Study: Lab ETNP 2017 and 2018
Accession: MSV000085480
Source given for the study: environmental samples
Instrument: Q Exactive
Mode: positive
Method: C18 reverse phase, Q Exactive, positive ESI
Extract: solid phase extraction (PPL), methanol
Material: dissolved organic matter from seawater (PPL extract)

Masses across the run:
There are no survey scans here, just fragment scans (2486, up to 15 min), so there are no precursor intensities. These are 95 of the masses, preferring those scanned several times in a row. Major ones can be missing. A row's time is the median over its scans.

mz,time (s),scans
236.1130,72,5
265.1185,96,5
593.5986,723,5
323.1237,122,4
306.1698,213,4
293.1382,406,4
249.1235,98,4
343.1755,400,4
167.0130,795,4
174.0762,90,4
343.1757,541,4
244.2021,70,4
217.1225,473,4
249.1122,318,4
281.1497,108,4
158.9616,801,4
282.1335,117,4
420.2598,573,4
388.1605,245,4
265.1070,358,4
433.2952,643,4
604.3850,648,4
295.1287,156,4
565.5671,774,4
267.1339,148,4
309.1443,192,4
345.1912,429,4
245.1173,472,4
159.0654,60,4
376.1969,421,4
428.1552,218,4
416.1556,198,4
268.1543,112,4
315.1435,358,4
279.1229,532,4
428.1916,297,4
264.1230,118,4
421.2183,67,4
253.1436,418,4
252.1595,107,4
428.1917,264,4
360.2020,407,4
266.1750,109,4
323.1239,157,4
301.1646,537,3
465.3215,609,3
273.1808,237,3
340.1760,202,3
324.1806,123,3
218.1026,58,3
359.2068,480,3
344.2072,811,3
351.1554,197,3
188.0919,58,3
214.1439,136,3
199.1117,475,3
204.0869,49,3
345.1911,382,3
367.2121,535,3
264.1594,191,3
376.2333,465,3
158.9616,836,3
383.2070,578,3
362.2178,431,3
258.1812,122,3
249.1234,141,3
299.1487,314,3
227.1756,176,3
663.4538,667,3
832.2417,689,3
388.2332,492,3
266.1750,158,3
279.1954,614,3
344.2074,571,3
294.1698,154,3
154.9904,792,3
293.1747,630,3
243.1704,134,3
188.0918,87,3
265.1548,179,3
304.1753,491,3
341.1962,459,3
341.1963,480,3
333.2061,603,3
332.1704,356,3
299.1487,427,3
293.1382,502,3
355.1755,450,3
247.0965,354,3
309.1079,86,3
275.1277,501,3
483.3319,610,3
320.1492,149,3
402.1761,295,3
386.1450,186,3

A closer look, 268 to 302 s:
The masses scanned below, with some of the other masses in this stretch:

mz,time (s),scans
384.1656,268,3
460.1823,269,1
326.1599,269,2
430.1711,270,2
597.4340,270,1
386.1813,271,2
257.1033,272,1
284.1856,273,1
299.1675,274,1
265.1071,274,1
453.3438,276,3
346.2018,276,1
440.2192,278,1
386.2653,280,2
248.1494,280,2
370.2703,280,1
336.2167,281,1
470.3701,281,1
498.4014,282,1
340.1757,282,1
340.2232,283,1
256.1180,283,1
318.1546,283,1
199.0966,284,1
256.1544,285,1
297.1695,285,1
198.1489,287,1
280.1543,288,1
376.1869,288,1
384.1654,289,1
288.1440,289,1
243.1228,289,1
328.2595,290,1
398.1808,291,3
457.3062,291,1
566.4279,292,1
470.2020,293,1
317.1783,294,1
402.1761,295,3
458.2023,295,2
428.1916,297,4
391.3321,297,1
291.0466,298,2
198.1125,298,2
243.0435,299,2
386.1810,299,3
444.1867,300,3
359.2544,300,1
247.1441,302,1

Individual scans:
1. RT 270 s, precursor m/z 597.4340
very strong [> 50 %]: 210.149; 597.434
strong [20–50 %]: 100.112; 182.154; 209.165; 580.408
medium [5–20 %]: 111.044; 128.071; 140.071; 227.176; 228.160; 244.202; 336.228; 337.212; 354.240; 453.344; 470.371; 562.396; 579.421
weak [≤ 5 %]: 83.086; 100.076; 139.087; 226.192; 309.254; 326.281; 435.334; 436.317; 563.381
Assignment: Likely formula C30H56N6O6 ([M+H]+, ion C30H57N6O6+). Likely class: Fatty Acyls.
Peaks: 597.434 C30H57N6O6+ (precursor); 580.408 C30H54N5O6+ (loss of NH3); 562.396 C30H52N5O5+ (loss of H2O + NH3); 470.371 C24H48N5O4+ (loss of C6H9NO2); 453.344 C24H45N4O4+ (loss of C6H12N2O2); 354.240 C18H32N3O4+; 337.212 C18H29N2O4+; 336.228 C18H30N3O3+; 244.202 C12H26N3O2+; 228.160 C12H22NO3+; 227.176 C12H23N2O2+; 226.192 C12H24N3O+; 210.149 C12H20NO2+; 209.165 C12H21N2O+; 182.154 C11H20NO+; 140.071 C7H10NO2+; 128.071 C6H10NO2+; 111.044 C6H7O2+; 100.112 C6H14N+
Candidates for C30H56N6O6 [M+H]+, with the chance of each: 0.14 NC(=O)CCCCC(=O)NCCCCCCNC(=O)CCCCC(=O)NCCCCCCNC(=O)CCCCC(N)=O (in silico); 0.86 not listed

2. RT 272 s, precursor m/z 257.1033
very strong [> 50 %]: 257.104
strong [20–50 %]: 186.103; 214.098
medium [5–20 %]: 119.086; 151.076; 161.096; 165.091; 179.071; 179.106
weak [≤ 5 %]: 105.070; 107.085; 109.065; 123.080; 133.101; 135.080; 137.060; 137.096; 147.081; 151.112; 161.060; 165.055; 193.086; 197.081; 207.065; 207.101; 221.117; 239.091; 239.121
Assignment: [M+H]+ of C13H12N4O2; a weak lead is Lumiflavin, Cc1cc2nc3c(O)nc(=O)nc-3n(C)c2cc1C or something close to it.
Peaks: 257.104 C13H13N4O2+ (precursor); 214.098 C12H12N3O+ (loss of HNCO); 186.103 C11H12N3+ (loss of C2HNO2); 161.096 C11H13O+ (loss of C2N4O); 161.060 C10H9O2+ (loss of C3H4N4); 151.076 C9H11O2+ (loss of C4H2N4); 147.081 C10H11O+ (loss of C3H2N4O); 137.060 C8H9O2+ (loss of C5H4N4); 135.080 C9H11O+ (loss of C4H2N4O); 133.101 C10H13+ (loss of C3N4O2); 119.086 C9H11+ (loss of C4H2N4O2); 109.065 C7H9O+ (loss of C6H4N4O); 105.070 C8H9+ (loss of C5H4N4O2)
Candidates for C13H12N4O2 [M+H]+, with the chance of each: 0.18 Lumiflavin, Cc1cc2nc3c(O)nc(=O)nc-3n(C)c2cc1C; 0.82 not listed

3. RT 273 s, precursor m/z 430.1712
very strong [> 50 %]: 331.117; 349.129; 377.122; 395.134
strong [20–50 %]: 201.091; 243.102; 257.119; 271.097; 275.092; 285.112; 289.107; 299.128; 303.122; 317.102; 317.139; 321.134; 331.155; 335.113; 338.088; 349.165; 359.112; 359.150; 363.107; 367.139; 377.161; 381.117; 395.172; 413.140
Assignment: Likely formula C19H24O10 ([M+NH4]+, ion C19H28NO10+).
Peaks: 395.134 C19H23O9+ (loss of H2O + NH3); 377.122 C19H21O8+ (loss of 2 H2O + NH3); 367.139 C18H23O8+ (loss of CH5NO2); 363.107 C18H19O8+; 359.112 C19H19O7+; 349.129 C18H21O7+; 335.113 C17H19O7+; 331.117 C18H19O6+; 321.134 C17H21O6+ (loss of C2H7NO4); 317.139 C18H21O5+; 317.102 C17H17O6+; 303.122 C17H19O5+; 299.128 C18H19O4+; 289.107 C16H17O5+; 285.112 C17H17O4+; 271.097 C16H15O4+; 201.091 C13H13O2+

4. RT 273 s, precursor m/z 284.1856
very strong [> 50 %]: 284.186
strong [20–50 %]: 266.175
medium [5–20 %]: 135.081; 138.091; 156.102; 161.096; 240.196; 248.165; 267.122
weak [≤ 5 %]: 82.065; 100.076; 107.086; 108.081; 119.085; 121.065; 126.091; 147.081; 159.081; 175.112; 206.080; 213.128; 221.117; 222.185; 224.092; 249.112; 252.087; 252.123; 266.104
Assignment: The ion is C15H26NO4+.
Peaks: 284.186 C15H26NO4+ (precursor); 266.175 C15H24NO3+ (loss of H2O); 248.165 C15H22NO2+ (loss of 2 H2O); 240.196 C14H26NO2+ (loss of CO2); 222.185 C14H24NO+ (loss of CH2O3); 221.117 C13H17O3+; 213.128 C15H17O+; 175.112 C12H15O+; 156.102 C8H14NO2+ (loss of C7H12O2); 147.081 C10H11O+; 138.091 C8H12NO+ (loss of C7H14O3); 135.081 C9H11O+ (loss of C6H15NO3); 126.091 C7H12NO+ (loss of C8H14O3); 121.065 C8H9O+ (loss of C7H17NO3); 119.085 C9H11+ (loss of C6H15NO4); 108.081 C7H10N+ (loss of C8H16O4); 107.086 C8H11+ (loss of C7H15NO4); 100.076 C5H10NO+ (loss of C10H16O3); 82.065 C5H8N+

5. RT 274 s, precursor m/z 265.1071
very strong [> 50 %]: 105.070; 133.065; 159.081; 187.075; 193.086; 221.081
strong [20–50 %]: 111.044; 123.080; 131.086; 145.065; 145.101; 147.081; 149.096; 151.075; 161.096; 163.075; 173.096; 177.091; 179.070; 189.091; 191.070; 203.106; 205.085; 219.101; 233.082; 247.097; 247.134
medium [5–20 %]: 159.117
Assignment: The ion is C14H17O5+.
Peaks: 247.097 C14H15O4+ (loss of H2O); 233.082 C13H13O4+ (loss of CH4O); 221.081 C12H13O4+ (loss of C2H4O); 219.101 C13H15O3+ (loss of CH2O2); 205.085 C12H13O3+ (loss of C2H4O2); 203.106 C13H15O2+ (loss of CH2O3); 193.086 C11H13O3+ (loss of C3H4O2); 191.070 C11H11O3+ (loss of C3H6O2); 189.091 C12H13O2+ (loss of C2H4O3); 187.075 C12H11O2+ (loss of C2H6O3); 179.070 C10H11O3+ (loss of C4H6O2); 177.091 C11H13O2+ (loss of C3H4O3); 173.096 C12H13O+ (loss of C2H4O4); 163.075 C10H11O2+ (loss of C4H6O3); 161.096 C11H13O+ (loss of C3H4O4); 159.117 C12H15+ (loss of C2H2O5); 159.081 C11H11O+ (loss of C3H6O4); 151.075 C9H11O2+ (loss of C5H6O3); 149.096 C10H13O+ (loss of C4H4O4); 147.081 C10H11O+ (loss of C4H6O4); 145.065 C10H9O+ (loss of C4H8O4); 133.065 C9H9O+ (loss of C5H8O4); 131.086 C10H11+ (loss of C4H6O5); 123.080 C8H11O+ (loss of C6H6O4); 111.044 C6H7O2+ (loss of C8H10O3); 105.070 C8H9+ (loss of C6H8O5)

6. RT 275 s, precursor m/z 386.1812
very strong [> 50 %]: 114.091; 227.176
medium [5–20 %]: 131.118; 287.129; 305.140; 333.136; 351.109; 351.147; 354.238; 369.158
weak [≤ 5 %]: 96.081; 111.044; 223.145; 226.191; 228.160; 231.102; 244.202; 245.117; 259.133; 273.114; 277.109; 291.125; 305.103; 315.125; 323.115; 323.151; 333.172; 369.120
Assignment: The ion is C18H28NO8+. A better scan would help confirm this.

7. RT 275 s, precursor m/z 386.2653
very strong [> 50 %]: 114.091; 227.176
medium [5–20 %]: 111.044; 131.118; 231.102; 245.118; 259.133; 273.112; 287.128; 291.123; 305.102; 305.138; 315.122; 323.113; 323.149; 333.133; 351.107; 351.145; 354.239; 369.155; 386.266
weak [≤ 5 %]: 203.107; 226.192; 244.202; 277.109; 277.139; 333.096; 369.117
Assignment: Likely formula C19H35N3O5 ([M+H]+, ion C19H36N3O5+).
Peaks: 386.266 C19H36N3O5+ (precursor); 354.239 C18H32N3O4+ (loss of CH4O); 244.202 C12H26N3O2+ (loss of C7H10O3); 227.176 C12H23N2O2+ (loss of C7H13NO3); 226.192 C12H24N3O+ (loss of C7H12O4); 131.118 C6H15N2O+; 114.091 C6H12NO+; 111.044 C6H7O2+

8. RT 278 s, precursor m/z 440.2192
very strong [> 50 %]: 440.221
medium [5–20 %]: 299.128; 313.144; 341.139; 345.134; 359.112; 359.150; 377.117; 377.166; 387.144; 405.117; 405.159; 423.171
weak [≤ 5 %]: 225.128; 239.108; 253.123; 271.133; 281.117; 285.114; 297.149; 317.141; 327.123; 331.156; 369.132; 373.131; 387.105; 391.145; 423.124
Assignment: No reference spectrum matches. No confident formula.

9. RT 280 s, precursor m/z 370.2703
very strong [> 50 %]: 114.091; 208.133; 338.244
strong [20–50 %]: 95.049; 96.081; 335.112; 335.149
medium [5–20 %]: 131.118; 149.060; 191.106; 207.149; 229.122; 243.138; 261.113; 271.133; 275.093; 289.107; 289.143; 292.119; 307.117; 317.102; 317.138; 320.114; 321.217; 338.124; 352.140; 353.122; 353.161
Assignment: Likely formula C19H35N3O4 ([M+H]+, ion C19H36N3O4+).
Peaks: 338.244 C18H32N3O3+ (loss of CH4O); 321.217 C18H29N2O3+; 208.133 C12H18NO2+ (loss of C7H18N2O2); 207.149 C12H19N2O+ (loss of C7H17NO3); 191.106 C12H15O2+; 149.060 C9H9O2+; 131.118 C6H15N2O+; 114.091 C6H12NO+; 96.081 C6H10N+; 95.049 C6H7O+

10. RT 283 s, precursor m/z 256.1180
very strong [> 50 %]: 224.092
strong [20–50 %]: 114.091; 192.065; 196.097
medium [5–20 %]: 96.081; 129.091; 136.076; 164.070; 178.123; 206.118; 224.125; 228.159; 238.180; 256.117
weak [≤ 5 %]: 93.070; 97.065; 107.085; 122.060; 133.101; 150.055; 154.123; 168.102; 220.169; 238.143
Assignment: Likely formula C12H17NO5 ([M+H]+, ion C12H18NO5+).
Peaks: 256.117 C12H18NO5+ (precursor); 224.092 C11H14NO4+ (loss of CH4O); 196.097 C10H14NO3+ (loss of C2H4O2); 192.065 C10H10NO3+; 178.123 C11H16NO+ (loss of CH2O4); 164.070 C9H10NO2+ (loss of C3H8O3); 136.076 C8H10NO+ (loss of C4H8O4); 129.091 C7H13O2+ (loss of C5H5NO3); 122.060 C7H8NO+ (loss of C5H10O4); 114.091 C6H12NO+ (loss of C6H6O4); 96.081 C6H10N+ (loss of C6H8O5); 93.070 C7H9+ (loss of C5H9NO5)
Candidates for C12H17NO5 [M+H]+, with the chance of each: 0.08 COC(=O)CCC1(C)C=C(CC(=O)OC)NC1=O; 0.06 COC(=O)C=C1CNC(=O)C1(C)CCC(=O)OC; 0.04 COC(=O)CCC1C(=O)NC2(C)OC(=O)CC12C; 0.82 not listed

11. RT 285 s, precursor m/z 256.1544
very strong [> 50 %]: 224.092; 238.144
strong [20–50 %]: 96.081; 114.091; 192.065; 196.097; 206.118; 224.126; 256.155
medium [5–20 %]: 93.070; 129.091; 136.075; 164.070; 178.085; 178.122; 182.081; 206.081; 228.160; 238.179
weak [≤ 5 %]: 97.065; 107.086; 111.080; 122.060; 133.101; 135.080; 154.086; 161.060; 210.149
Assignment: Best ion formula, uncertain: C13H22NO4+. This spectrum alone may not be enough to confirm it.
Peaks: 256.155 C13H22NO4+ (precursor); 238.144 C13H20NO3+ (loss of H2O); 228.160 C12H22NO3+ (loss of CO); 206.118 C12H16NO2+; 196.097 C10H14NO3+ (loss of C3H8O); 182.081 C9H12NO3+ (loss of C4H10O); 178.122 C11H16NO+ (loss of C2H6O3); 161.060 C10H9O2+; 136.075 C8H10NO+ (loss of C5H12O3); 129.091 C7H13O2+ (loss of C6H9NO2); 122.060 C7H8NO+ (loss of C6H14O3); 114.091 C6H12NO+ (loss of C7H10O3); 107.086 C8H11+ (loss of C5H11NO4); 96.081 C6H10N+ (loss of C7H12O4); 93.070 C7H9+ (loss of C6H13NO4)

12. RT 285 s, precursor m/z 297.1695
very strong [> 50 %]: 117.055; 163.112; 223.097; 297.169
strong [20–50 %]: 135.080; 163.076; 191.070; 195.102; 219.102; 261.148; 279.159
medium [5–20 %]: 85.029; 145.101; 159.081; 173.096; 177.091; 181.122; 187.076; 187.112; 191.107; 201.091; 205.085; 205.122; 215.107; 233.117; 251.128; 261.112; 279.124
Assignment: The ion is C16H25O5+.
Peaks: 297.169 C16H25O5+ (precursor); 279.159 C16H23O4+ (loss of H2O); 261.148 C16H21O3+ (loss of 2 H2O); 251.128 C14H19O4+ (loss of C2H6O); 233.117 C14H17O3+; 223.097 C12H15O4+ (loss of C4H10O); 219.102 C13H15O3+; 215.107 C14H15O2+; 205.122 C13H17O2+ (loss of C3H8O3); 201.091 C13H13O2+; 195.102 C11H15O3+ (loss of C5H10O2); 191.107 C12H15O2+ (loss of C4H10O3); 187.112 C13H15O+; 181.122 C11H17O2+ (loss of C5H8O3); 177.091 C11H13O2+ (loss of C5H12O3); 163.112 C11H15O+ (loss of C5H10O4); 163.076 C10H11O2+ (loss of C6H14O3); 159.081 C11H11O+; 135.080 C9H11O+ (loss of C7H14O4); 117.055 C5H9O3+ (loss of C11H16O2); 85.029 C4H5O2+

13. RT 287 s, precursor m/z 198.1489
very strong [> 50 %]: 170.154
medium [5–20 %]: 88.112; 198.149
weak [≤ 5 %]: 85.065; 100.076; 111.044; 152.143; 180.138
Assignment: The ion is C11H20NO2+.
Peaks: 198.149 C11H20NO2+ (precursor); 170.154 C10H20NO+ (loss of CO); 152.143 C10H18N+ (loss of CH2O2); 88.112 C5H14N+ (loss of C6H6O2); 85.065 C5H9O+ (loss of C6H11NO)

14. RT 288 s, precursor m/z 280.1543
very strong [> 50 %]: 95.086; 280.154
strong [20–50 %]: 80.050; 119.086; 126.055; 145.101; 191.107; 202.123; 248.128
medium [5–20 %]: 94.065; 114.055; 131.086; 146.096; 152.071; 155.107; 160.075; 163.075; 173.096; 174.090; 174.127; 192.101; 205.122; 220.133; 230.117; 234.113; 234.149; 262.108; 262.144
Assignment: The ion is C15H22NO4+.
Peaks: 280.154 C15H22NO4+ (precursor); 262.144 C15H20NO3+ (loss of H2O); 248.128 C14H18NO3+ (loss of CH4O); 234.149 C14H20NO2+ (loss of CH2O2); 234.113 C13H16NO3+ (loss of C2H6O); 230.117 C14H16NO2+; 220.133 C13H18NO2+ (loss of C2H4O2); 205.122 C13H17O2+ (loss of C2H5NO2); 202.123 C13H16NO+ (loss of C2H6O3); 192.101 C11H14NO2+ (loss of C4H8O2); 191.107 C12H15O2+ (loss of C3H7NO2); 174.127 C12H16N+ (loss of C3H6O4); 173.096 C12H13O+ (loss of C3H9NO3); 163.075 C10H11O2+ (loss of C5H11NO2); 160.075 C10H10NO+ (loss of C5H12O3); 155.107 C9H15O2+ (loss of C6H7NO2); 152.071 C8H10NO2+ (loss of C7H12O2); 146.096 C10H12N+ (loss of C5H10O4); 131.086 C10H11+ (loss of C5H11NO4); 126.055 C6H8NO2+ (loss of C9H14O2); 119.086 C9H11+ (loss of C6H11NO4); 114.055 C5H8NO2+ (loss of C10H14O2); 95.086 C7H11+ (loss of C8H11NO4); 94.065 C6H8N+ (loss of C9H14O4); 80.050 C5H6N+

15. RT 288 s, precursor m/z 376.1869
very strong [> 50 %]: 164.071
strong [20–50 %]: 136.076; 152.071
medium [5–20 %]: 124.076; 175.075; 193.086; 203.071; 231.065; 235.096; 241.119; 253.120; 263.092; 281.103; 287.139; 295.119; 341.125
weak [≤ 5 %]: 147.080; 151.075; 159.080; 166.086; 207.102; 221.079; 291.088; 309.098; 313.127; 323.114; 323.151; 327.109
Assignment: Likely formula C19H25N3O5 ([M+H]+, ion C19H26N3O5+).
Peaks: 287.139 C16H19N2O3+ (loss of C3H7NO2); 263.092 C14H15O5+ (loss of C5H11N3); 253.120 C15H15N3O+•; 241.119 C11H17N2O4+ (loss of C8H9NO); 235.096 C13H15O4+ (loss of C6H11N3O); 231.065 C13H11O4+ (loss of C6H15N3O); 203.071 C12H11O3+ (loss of C7H15N3O2); 193.086 C11H13O3+ (loss of C8H13N3O2); 175.075 C11H11O2+; 164.071 C9H10NO2+; 152.071 C8H10NO2+; 151.075 C9H11O2+; 147.080 C10H11O+; 136.076 C8H10NO+; 124.076 C7H10NO+

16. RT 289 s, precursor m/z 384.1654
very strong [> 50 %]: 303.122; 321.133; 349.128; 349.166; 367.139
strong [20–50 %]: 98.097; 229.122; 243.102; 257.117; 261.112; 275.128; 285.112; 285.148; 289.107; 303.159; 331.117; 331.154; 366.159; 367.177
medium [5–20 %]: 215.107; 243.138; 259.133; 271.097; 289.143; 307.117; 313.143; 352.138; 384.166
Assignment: The ion is C18H26NO8+.
Peaks: 384.166 C18H26NO8+ (precursor); 367.139 C18H23O8+ (loss of NH3); 352.138 C17H22NO7+ (loss of CH4O); 349.128 C18H21O7+ (loss of H2O + NH3); 331.117 C18H19O6+ (loss of 2 H2O + NH3); 321.133 C17H21O6+ (loss of CH5NO2); 307.117 C16H19O6+ (loss of C2H7NO2); 303.122 C17H19O5+; 289.143 C17H21O4+ (loss of CH5NO4); 289.107 C16H17O5+; 285.112 C17H17O4+; 275.128 C16H19O4+ (loss of C2H7NO4); 271.097 C16H15O4+; 261.112 C15H17O4+ (loss of C3H9NO4); 259.133 C16H19O3+ (loss of C2H7NO5); 257.117 C16H17O3+; 243.138 C16H19O2+ (loss of C2H7NO6); 243.102 C15H15O3+; 229.122 C15H17O2+ (loss of C3H9NO6); 215.107 C14H15O2+ (loss of C4H11NO6)

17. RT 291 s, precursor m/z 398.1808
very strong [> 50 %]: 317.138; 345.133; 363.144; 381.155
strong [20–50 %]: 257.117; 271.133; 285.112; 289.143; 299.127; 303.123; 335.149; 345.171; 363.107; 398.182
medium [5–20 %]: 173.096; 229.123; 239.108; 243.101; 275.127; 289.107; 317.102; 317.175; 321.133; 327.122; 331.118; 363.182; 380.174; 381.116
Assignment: The ion is C19H28NO8+.
Peaks: 398.182 C19H28NO8+ (precursor); 381.155 C19H25O8+ (loss of NH3); 363.144 C19H23O7+ (loss of H2O + NH3); 345.133 C19H21O6+ (loss of 2 H2O + NH3); 335.149 C18H23O6+ (loss of CH5NO2); 331.118 C18H19O6+; 327.122 C19H19O5+; 321.133 C17H21O6+ (loss of C2H7NO2); 317.138 C18H21O5+; 317.102 C17H17O6+; 303.123 C17H19O5+; 299.127 C18H19O4+; 289.143 C17H21O4+ (loss of C2H7NO4); 289.107 C16H17O5+; 285.112 C17H17O4+; 275.127 C16H19O4+ (loss of C3H9NO4); 271.133 C17H19O3+; 257.117 C16H17O3+; 229.123 C15H17O2+ (loss of C4H11NO6); 173.096 C12H13O+

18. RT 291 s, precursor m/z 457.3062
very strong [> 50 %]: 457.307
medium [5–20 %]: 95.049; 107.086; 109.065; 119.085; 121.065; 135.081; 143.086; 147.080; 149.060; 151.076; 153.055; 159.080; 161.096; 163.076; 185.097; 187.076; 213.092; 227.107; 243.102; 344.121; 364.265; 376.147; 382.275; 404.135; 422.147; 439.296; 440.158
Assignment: Best ion formula, uncertain: C27H41N2O4+.
Peaks: 457.307 C27H41N2O4+ (precursor); 439.296 C27H39N2O3+ (loss of H2O); 382.275 C25H36NO2+ (loss of C2H5NO2); 364.265 C25H34NO+ (loss of C2H7NO3); 243.102 C15H15O3+; 227.107 C15H15O2+; 213.092 C14H13O2+; 187.076 C12H11O2+; 185.097 C13H13O+; 163.076 C10H11O2+; 161.096 C11H13O+; 159.080 C11H11O+; 153.055 C8H9O3+; 151.076 C9H11O2+; 149.060 C9H9O2+; 147.080 C10H11O+; 143.086 C11H11+; 135.081 C9H11O+; 121.065 C8H9O+; 119.085 C9H11+; 109.065 C7H9O+; 107.086 C8H11+; 95.049 C6H7O+

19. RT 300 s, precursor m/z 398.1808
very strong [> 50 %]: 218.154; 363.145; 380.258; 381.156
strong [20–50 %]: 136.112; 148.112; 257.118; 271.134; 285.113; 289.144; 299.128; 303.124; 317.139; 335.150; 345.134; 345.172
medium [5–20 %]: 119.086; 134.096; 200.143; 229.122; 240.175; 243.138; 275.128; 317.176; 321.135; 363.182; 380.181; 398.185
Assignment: Best ion formula, uncertain: C19H28NO8+.
Peaks: 398.185 C19H28NO8+ (precursor); 381.156 C19H25O8+ (loss of NH3); 363.145 C19H23O7+ (loss of H2O + NH3); 345.134 C19H21O6+ (loss of 2 H2O + NH3); 335.150 C18H23O6+ (loss of CH5NO2); 317.139 C18H21O5+; 303.124 C17H19O5+; 299.128 C18H19O4+; 289.144 C17H21O4+ (loss of C2H7NO4); 285.113 C17H17O4+; 275.128 C16H19O4+ (loss of C3H9NO4); 271.134 C17H19O3+; 257.118 C16H17O3+; 243.138 C16H19O2+ (loss of C3H9NO6); 240.175 C17H22N+ (loss of C2H6O8); 229.122 C15H17O2+ (loss of C4H11NO6); 218.154 C14H20NO+ (loss of C5H8O7); 200.143 C14H18N+ (loss of C5H10O8); 119.086 C9H11+

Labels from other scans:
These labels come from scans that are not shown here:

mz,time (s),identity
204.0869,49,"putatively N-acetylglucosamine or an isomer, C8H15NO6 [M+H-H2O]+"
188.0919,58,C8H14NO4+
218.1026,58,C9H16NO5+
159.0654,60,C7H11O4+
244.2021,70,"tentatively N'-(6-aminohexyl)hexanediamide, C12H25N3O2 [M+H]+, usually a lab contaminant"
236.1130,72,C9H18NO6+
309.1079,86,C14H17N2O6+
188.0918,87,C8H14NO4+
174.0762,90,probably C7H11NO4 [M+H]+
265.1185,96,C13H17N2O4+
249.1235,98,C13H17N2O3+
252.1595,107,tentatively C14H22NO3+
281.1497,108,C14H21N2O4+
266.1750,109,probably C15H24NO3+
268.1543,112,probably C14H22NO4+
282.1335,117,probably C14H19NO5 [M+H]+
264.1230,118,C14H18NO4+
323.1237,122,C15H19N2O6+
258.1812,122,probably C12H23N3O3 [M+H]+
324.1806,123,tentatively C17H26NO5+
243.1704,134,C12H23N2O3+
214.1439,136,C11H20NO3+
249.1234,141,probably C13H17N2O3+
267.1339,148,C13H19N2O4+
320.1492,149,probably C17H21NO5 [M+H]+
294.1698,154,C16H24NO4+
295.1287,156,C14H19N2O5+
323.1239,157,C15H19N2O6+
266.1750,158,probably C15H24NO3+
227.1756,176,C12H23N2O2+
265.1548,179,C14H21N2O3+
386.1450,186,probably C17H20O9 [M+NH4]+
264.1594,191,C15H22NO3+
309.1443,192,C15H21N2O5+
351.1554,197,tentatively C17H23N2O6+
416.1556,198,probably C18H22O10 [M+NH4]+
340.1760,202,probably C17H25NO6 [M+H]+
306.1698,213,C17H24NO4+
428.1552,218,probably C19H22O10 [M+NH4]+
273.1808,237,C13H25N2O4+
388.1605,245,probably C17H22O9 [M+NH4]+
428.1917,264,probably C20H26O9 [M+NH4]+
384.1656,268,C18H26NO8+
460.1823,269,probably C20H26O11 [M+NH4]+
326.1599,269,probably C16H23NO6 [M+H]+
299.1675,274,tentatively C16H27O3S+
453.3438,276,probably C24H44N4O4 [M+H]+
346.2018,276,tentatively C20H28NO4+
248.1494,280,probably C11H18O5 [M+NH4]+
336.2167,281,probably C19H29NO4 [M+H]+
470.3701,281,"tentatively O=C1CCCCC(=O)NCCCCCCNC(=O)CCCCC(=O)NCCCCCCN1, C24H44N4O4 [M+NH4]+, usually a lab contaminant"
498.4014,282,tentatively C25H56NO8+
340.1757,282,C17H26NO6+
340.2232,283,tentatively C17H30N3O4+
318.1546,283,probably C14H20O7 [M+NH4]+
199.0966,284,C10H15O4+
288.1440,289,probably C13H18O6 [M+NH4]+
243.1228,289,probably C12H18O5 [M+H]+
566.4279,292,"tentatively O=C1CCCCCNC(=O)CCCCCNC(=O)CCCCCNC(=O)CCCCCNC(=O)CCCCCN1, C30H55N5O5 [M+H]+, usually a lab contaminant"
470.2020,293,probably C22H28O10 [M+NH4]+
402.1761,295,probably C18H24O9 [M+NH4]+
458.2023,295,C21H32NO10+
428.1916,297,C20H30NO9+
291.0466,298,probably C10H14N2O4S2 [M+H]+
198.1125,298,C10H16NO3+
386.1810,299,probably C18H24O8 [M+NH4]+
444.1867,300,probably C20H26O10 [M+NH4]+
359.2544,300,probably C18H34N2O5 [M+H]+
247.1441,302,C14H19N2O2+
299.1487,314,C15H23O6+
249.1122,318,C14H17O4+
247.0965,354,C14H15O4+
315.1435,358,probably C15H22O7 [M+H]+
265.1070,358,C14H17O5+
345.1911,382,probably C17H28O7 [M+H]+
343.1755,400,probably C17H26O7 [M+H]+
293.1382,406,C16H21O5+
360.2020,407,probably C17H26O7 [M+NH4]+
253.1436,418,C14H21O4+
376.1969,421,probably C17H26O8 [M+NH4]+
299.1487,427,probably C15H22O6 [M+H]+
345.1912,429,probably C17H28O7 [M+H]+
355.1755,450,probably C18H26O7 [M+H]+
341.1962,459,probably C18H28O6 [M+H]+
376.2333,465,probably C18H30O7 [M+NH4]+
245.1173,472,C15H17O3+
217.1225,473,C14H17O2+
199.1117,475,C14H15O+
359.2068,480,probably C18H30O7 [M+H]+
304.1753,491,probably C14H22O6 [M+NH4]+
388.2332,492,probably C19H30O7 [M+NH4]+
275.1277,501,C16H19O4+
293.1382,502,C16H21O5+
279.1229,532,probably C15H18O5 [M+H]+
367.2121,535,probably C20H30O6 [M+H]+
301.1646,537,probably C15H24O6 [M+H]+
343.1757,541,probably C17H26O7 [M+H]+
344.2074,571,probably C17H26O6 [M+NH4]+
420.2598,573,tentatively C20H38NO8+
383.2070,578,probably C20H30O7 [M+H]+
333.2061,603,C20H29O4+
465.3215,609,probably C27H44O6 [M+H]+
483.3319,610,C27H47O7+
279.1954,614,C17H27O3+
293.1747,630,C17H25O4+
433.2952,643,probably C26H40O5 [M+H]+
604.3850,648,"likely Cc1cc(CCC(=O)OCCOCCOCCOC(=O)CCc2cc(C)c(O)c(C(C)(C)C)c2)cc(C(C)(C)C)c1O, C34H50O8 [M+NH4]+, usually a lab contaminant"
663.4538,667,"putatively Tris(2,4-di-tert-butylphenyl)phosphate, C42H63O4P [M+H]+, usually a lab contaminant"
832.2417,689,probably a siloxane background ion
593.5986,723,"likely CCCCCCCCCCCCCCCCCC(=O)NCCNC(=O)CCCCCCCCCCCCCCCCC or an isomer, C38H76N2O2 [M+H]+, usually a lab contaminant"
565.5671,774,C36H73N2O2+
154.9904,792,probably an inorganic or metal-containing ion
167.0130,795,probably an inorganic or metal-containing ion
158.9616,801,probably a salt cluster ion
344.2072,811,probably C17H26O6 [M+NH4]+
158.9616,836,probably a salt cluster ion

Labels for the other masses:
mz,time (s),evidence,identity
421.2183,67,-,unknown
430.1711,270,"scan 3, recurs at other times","probably C19H24O10 [M+NH4]+ (perhaps background, or a peak's tail)"
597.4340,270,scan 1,probably C30H56N6O6 [M+H]+
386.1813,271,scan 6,probably C18H28NO8+
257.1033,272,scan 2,"tentatively Lumiflavin or an isomer, C13H12N4O2 [M+H]+"
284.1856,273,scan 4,C15H26NO4+
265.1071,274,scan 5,C14H17O5+
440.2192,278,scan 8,unknown
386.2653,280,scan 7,probably C19H35N3O5 [M+H]+
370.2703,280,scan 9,probably C19H35N3O4 [M+H]+
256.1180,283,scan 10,probably C12H17NO5 [M+H]+
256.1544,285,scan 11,tentatively C13H22NO4+
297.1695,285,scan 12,C16H25O5+
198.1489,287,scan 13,C11H20NO2+
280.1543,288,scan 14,C15H22NO4+
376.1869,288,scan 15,probably C19H25N3O5 [M+H]+
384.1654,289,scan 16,C18H26NO8+
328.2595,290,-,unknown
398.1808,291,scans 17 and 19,C19H28NO8+
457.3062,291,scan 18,tentatively C27H41N2O4+
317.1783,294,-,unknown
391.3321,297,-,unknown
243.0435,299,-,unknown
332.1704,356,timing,probably [M+NH4]+ of the molecule that gives 315.1435 (C15H22O7)
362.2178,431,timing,probably [M+NH4]+ of the molecule that gives 345.1912 (C17H28O7)
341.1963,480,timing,probably [M+H-H2O]+ of the molecule that gives 359.2068 (C18H30O7)

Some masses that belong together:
- At 358 s, 2 masses probably come from one molecule, C15H22O7: 315.1435 [M+H]+ and 332.1704 [M+NH4]+.
- At 429 s, 2 masses probably come from one molecule, C17H28O7: 345.1912 [M+H]+ and 362.2178 [M+NH4]+.
- At 480 s, 2 masses probably come from one molecule, C18H30O7: 359.2068 [M+H]+ and 341.1963 [M+H-H2O]+.